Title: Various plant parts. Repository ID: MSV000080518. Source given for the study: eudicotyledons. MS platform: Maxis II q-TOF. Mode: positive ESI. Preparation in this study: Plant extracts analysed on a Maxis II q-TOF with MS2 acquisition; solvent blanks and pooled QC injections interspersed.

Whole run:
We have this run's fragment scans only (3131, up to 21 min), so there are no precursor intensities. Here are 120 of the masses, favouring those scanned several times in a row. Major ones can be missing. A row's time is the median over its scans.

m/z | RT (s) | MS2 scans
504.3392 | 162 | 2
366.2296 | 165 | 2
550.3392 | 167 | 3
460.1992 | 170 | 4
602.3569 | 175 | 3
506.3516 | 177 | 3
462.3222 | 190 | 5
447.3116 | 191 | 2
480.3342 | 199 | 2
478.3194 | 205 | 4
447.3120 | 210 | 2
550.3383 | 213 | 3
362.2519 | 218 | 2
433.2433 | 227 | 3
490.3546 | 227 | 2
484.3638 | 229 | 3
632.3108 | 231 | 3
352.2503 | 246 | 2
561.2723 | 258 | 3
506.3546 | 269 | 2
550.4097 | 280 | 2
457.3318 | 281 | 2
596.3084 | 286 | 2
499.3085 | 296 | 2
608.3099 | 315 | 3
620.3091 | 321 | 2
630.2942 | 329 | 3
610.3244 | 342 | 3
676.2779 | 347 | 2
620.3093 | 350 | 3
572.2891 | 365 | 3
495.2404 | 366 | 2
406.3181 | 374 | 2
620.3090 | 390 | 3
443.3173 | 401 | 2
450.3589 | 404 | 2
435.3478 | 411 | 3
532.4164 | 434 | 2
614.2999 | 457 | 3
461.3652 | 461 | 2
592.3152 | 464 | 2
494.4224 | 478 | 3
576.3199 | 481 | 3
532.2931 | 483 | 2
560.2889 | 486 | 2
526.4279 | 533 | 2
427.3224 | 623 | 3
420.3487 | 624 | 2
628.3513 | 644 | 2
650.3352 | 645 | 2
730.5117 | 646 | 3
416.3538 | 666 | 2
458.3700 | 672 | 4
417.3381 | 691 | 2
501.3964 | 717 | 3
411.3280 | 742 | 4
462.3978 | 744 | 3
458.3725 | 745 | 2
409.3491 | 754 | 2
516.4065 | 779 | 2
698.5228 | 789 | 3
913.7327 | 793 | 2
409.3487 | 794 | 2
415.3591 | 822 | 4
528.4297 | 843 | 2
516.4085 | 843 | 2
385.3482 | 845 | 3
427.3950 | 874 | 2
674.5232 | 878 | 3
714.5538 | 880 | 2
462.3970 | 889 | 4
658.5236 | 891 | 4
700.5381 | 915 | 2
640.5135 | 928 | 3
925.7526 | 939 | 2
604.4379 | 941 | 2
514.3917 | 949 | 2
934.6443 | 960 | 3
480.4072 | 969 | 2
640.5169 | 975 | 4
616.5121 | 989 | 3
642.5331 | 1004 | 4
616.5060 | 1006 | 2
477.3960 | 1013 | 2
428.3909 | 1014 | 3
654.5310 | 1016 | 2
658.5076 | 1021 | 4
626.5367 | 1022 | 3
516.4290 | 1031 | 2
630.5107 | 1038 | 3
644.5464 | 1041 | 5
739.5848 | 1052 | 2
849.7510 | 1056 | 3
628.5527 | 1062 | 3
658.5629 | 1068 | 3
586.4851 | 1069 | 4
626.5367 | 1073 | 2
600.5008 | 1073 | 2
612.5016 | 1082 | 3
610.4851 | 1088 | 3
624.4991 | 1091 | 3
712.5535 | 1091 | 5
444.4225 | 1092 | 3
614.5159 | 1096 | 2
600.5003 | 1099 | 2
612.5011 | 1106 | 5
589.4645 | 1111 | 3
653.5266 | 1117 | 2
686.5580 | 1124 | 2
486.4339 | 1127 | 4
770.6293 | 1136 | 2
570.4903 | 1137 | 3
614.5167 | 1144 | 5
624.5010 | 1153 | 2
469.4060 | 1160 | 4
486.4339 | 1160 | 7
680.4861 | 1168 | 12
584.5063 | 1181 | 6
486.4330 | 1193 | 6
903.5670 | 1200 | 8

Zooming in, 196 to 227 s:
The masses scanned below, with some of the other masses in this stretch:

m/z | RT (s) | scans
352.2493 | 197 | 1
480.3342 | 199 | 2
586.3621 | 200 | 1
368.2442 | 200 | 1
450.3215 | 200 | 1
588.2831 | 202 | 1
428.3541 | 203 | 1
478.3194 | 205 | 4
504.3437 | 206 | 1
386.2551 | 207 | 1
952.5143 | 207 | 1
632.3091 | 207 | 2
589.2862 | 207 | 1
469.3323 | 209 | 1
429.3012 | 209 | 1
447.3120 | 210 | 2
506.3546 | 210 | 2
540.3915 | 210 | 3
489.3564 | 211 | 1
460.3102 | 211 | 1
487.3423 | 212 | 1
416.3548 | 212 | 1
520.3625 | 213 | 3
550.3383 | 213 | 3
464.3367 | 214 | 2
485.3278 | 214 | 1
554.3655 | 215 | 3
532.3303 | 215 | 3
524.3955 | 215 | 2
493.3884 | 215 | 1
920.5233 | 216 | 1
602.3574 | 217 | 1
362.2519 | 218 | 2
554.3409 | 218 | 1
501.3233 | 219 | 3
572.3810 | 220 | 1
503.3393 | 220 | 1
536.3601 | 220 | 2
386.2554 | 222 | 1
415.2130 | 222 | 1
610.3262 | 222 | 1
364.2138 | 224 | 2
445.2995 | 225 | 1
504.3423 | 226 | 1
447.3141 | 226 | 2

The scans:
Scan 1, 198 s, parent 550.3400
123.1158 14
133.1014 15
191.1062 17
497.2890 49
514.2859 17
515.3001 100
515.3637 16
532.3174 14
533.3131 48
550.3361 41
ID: Ion formula probably C30H48NO8+. Estimated probability 0.90.
Peak formulas, by exact mass: 550.3361 = C30H48NO8+ (precursor); 533.3131 = C30H45O8+; 515.3001 = C30H43O7+; 497.2890 = C30H41O6+; 191.1062 = C12H15O2+

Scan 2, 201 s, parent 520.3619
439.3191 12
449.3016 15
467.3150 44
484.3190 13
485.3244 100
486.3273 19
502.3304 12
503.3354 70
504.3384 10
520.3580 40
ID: Precursor loses NH3 to 503.3354, H2O + NH3 to 485.3244.

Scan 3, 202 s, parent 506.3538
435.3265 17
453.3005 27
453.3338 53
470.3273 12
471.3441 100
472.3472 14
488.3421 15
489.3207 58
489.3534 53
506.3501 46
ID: Precursor loses H2O to 488.3421.

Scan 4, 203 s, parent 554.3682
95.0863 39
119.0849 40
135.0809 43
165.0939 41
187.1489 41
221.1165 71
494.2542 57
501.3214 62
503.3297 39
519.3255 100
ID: Ion formula probably C30H52NO8+. Another ion of the same compound would help confirm this. Estimated probability 0.61.
Peak formulas, by exact mass: 501.3214 = C30H45O6+; 221.1165 = C13H17O3+; 187.1489 = C14H19+; 135.0809 = C9H11O+; 119.0849 = C9H11+; 95.0863 = C7H11+

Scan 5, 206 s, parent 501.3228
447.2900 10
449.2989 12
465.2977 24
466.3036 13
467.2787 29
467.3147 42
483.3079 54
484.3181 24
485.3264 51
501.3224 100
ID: Composition C30H45O6+; not identified further. Estimated probability 0.98.
Candidates for C30H44O6 [M+H]+, with the chance of each: CC(=CC(O)CC(C)C1CC(O)C2(C)C3=C(CCC12C)C1(C)CCC(=O)C(C)(C)C1CC3=O)C(=O)O: 13%; Ganolucidic acid D, CC(=CC(O)CC(C)C1CC(O)C2(C)C3=C(C(=O)CC12C)C1(C)CCC(=O)C(C)(C)C1CC3)C(=O)O: 11%; none of these: 76%
Peak formulas, by exact mass: 501.3224 = C30H45O6+ (precursor); 484.3181 = C30H44O5+•; 483.3079 = C30H43O5+; 467.2787 = C29H39O5+; 465.2977 = C30H41O4+; 447.2900 = C30H39O3+

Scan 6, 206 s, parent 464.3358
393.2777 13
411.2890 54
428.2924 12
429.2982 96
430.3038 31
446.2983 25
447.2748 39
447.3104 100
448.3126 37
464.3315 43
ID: Ion C27H46NO5+, likely [M+NH4]+ of C27H42O5; structure open. Estimated probability 0.90.
Candidates for C27H42O5 [M+NH4]+, with the chance of each: CC(CCC(=O)O)C1CCC2(C)C3C(=O)CC4C(C)(C)C(O)CCC4(C)C3C(=O)CC12C: 11%; none of these: 89%
Peak formulas, by exact mass: 464.3315 = C27H46NO5+ (precursor); 447.3104 = C27H43O5+; 429.2982 = C27H41O4+; 428.2924 = C27H40O4+•; 411.2890 = C27H39O3+; 393.2777 = C27H37O2+

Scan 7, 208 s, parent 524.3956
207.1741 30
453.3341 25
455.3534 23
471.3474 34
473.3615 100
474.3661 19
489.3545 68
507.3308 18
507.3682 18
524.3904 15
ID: Ion C30H54NO6+, likely [M+NH4]+ of C30H50O6; structure open. Estimated probability 0.93.
Peak formulas, by exact mass: 524.3904 = C30H54NO6+ (precursor); 507.3682 = C30H51O6+; 489.3545 = C30H49O5+; 471.3474 = C30H47O4+; 453.3341 = C30H45O3+; 207.1741 = C14H23O+

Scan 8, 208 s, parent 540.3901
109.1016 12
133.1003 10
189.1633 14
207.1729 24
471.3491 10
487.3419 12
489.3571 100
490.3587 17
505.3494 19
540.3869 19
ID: Ion C30H54NO7+, likely [M+NH4]+ of C30H50O7; structure open.

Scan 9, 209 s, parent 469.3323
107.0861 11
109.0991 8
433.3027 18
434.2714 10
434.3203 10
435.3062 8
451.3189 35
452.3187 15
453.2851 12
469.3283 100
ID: Ion formula probably C30H45O4+.

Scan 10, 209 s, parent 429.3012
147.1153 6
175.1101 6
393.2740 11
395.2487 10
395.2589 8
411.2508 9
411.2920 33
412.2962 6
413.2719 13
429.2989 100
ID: Ion formula probably C27H41O4+.

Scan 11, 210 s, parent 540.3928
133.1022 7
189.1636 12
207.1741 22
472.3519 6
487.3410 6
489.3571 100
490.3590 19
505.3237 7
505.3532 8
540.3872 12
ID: Ion C30H54NO7+, likely [M+NH4]+ of C30H50O7; structure open.

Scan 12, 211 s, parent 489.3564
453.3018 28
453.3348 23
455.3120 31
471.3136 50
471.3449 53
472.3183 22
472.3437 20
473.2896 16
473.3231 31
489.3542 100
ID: Ion formula probably C30H49O5+. A better scan would help confirm this.

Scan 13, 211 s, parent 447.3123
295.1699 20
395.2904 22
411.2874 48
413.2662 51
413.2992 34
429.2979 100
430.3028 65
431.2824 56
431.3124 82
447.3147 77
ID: Precursor loses H2O to 429.2979, 2 H2O to 411.2874.

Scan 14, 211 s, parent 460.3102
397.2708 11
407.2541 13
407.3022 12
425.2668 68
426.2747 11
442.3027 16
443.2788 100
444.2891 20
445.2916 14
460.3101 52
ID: Candidate ion formulas, none certain: C27H42NO5+, score 0.46.

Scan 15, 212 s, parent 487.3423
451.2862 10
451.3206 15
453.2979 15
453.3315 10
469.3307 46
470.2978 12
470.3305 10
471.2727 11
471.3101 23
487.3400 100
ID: Composition C30H47O5+; not identified further. Estimated probability 0.98.
Peak formulas, by exact mass: 487.3400 = C30H47O5+ (precursor); 471.3101 = C29H43O5+; 469.3307 = C30H45O4+; 453.2979 = C29H41O4+; 451.3206 = C30H43O3+

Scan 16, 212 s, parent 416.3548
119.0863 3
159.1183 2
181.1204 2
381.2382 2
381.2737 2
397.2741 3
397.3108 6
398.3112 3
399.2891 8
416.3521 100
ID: Ion formula probably C27H46NO2+.

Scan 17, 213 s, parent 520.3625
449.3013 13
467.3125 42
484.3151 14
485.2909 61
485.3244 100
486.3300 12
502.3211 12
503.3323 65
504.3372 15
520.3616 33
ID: Ion formula probably C30H50NO6+. Another ion of the same compound would help confirm this.

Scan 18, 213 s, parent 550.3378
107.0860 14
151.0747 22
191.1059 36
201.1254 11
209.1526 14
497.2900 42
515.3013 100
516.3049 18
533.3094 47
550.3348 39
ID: Ion formula probably C30H48NO8+. Estimated probability 0.57.
Peak formulas, by exact mass: 550.3348 = C30H48NO8+ (precursor); 533.3094 = C30H45O8+; 515.3013 = C30H43O7+; 497.2900 = C30H41O6+; 209.1526 = C13H21O2+; 191.1059 = C12H15O2+; 151.0747 = C9H11O2+; 107.0860 = C8H11+

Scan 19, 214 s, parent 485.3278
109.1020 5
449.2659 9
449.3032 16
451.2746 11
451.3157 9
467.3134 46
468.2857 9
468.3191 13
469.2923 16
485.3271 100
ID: Ion formula probably C30H45O5+. Estimated probability 0.86.
Peak formulas, by exact mass: 485.3271 = C30H45O5+ (precursor); 469.2923 = C29H41O5+; 467.3134 = C30H43O4+; 449.3032 = C30H41O3+; 109.1020 = C8H13+

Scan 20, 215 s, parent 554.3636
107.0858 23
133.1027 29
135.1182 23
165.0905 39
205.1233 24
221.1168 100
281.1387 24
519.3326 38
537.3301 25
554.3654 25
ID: By mass alone: 107.0858 C8H11+.

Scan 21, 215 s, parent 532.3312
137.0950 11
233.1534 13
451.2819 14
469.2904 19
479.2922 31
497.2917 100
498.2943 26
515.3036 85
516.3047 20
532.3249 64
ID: Precursor loses NH3 to 515.3036, H2O + NH3 to 497.2917.

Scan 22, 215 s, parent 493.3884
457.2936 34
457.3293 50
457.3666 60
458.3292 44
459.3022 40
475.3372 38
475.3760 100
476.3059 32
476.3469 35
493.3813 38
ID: Precursor loses H2O to 475.3760, 2 H2O to 457.3666.

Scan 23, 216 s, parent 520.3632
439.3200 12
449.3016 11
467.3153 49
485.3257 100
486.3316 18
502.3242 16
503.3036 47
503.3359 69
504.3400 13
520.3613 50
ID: Precursor loses NH3 to 503.3359, H2O + NH3 to 485.3257.

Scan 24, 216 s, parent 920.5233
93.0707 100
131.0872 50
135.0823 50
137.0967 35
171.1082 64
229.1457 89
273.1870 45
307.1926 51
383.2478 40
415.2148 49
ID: By mass alone: 137.0967 C9H13O+, 93.0707 C7H9+.

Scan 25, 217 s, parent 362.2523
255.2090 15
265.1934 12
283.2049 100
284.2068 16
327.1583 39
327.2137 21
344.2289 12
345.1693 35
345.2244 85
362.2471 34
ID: Precursor loses NH3 to 345.2244, H2O + NH3 to 327.2137.

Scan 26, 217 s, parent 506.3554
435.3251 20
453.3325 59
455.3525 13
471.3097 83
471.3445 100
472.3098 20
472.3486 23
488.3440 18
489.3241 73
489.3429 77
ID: Precursor loses H2O to 488.3440.

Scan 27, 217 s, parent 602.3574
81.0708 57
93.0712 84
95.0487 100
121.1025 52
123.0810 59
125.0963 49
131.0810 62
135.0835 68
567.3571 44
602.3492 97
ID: By mass alone: 131.0810 C5H11N2O2+, 125.0963 C8H13O+, 123.0810 C8H11O+, 81.0708 C6H9+.

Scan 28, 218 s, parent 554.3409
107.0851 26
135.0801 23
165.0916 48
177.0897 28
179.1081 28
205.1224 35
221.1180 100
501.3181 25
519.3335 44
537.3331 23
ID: By mass alone: 107.0851 C8H11+.

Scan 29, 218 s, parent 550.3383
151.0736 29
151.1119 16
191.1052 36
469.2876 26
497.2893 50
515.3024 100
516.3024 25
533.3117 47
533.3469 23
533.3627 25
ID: Ion formula probably C30H48NO8+.

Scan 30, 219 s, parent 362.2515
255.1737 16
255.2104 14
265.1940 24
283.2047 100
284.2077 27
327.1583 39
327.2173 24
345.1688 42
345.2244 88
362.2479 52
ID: Precursor loses NH3 to 345.2244.

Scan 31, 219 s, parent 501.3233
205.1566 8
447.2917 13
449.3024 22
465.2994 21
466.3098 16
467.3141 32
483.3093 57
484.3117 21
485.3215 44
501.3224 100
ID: Composition C30H45O6+; not identified further.

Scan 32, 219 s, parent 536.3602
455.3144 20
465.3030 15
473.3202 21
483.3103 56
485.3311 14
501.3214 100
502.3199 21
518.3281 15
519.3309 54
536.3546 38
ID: Ion C30H50NO7+, likely [M+NH4]+ of C30H46O7; structure open. Estimated probability 0.91.
Peak formulas, by exact mass: 536.3546 = C30H50NO7+ (precursor); 519.3309 = C30H47O7+; 501.3214 = C30H45O6+; 483.3103 = C30H43O5+; 455.3144 = C29H43O4+

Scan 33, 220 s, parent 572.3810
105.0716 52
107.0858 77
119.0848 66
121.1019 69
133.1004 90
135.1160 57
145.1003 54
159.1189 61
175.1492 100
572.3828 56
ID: Ion C30H54NO9+, likely [M+NH4]+ of C30H50O9; structure open. Estimated probability 0.88.
Peak formulas, by exact mass: 572.3828 = C30H54NO9+ (precursor); 145.1003 = C11H13+; 119.0848 = C9H11+; 107.0858 = C8H11+

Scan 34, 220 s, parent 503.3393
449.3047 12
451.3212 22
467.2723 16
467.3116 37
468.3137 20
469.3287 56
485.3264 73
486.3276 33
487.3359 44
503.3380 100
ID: Ion formula probably C30H47O6+. A better scan would help confirm this.

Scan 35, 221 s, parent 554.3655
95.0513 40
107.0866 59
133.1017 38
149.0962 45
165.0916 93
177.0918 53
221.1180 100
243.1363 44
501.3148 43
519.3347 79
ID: Not annotated.

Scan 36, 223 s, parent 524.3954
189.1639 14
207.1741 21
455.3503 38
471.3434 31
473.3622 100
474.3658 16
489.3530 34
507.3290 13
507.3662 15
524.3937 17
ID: Ion C30H54NO6+, likely [M+NH4]+ of C30H50O6; structure open.

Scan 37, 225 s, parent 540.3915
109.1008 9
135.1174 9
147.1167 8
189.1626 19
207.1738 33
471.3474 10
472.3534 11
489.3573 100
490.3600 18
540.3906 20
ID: Ion C30H54NO7+, likely [M+NH4]+ of C30H50O7; structure open.

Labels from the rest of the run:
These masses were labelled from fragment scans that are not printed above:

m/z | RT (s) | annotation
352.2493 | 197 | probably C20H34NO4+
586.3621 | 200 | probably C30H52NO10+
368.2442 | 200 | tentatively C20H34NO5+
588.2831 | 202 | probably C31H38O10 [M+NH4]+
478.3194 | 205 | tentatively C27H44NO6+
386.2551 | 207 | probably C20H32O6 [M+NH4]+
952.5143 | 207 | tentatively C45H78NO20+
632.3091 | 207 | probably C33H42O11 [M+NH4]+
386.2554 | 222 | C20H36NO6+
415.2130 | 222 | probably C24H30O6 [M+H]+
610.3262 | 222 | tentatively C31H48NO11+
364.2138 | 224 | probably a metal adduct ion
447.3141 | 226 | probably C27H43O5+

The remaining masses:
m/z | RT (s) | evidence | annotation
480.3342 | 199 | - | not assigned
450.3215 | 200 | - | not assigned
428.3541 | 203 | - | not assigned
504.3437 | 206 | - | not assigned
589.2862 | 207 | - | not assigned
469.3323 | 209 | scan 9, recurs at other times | tentatively C30H45O4+ (perhaps background, or a peak's tail)
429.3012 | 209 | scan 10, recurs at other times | tentatively C27H41O4+ (perhaps background, or a peak's tail)
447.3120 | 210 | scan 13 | not assigned
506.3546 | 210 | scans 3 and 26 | not assigned
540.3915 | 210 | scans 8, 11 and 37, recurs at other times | probably C30H50O7 [M+NH4]+ (perhaps background, or a peak's tail)
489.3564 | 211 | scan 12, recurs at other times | tentatively C30H49O5+ (perhaps background, or a peak's tail)
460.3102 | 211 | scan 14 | not assigned
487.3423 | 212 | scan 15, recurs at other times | C30H47O5+ (perhaps background, or a peak's tail)
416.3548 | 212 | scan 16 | tentatively C27H46NO2+
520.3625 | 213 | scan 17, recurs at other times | tentatively C30H50NO6+ (perhaps background, or a peak's tail)
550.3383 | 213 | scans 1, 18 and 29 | tentatively C30H48NO8+
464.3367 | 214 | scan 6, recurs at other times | probably C27H42O5 [M+NH4]+ (perhaps background, or a peak's tail)
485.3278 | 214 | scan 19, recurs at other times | tentatively C30H45O5+ (perhaps background, or a peak's tail)
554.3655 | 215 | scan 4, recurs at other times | tentatively C30H52NO8+ (perhaps background, or a peak's tail)
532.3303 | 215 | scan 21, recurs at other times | not assigned (perhaps background, or a peak's tail)
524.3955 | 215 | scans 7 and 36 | probably C30H50O6 [M+NH4]+
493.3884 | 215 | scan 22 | not assigned
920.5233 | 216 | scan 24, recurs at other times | not assigned (perhaps background, or a peak's tail)
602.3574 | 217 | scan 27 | not assigned
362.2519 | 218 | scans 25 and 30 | not assigned
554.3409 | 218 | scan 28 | not assigned
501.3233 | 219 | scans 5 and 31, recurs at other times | C30H45O6+ (perhaps background, or a peak's tail)
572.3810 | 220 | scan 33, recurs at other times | probably C30H50O9 [M+NH4]+ (perhaps background, or a peak's tail)
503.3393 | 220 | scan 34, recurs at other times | tentatively C30H47O6+ (perhaps background, or a peak's tail)
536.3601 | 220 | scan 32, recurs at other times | probably C30H46O7 [M+NH4]+ (perhaps background, or a peak's tail)
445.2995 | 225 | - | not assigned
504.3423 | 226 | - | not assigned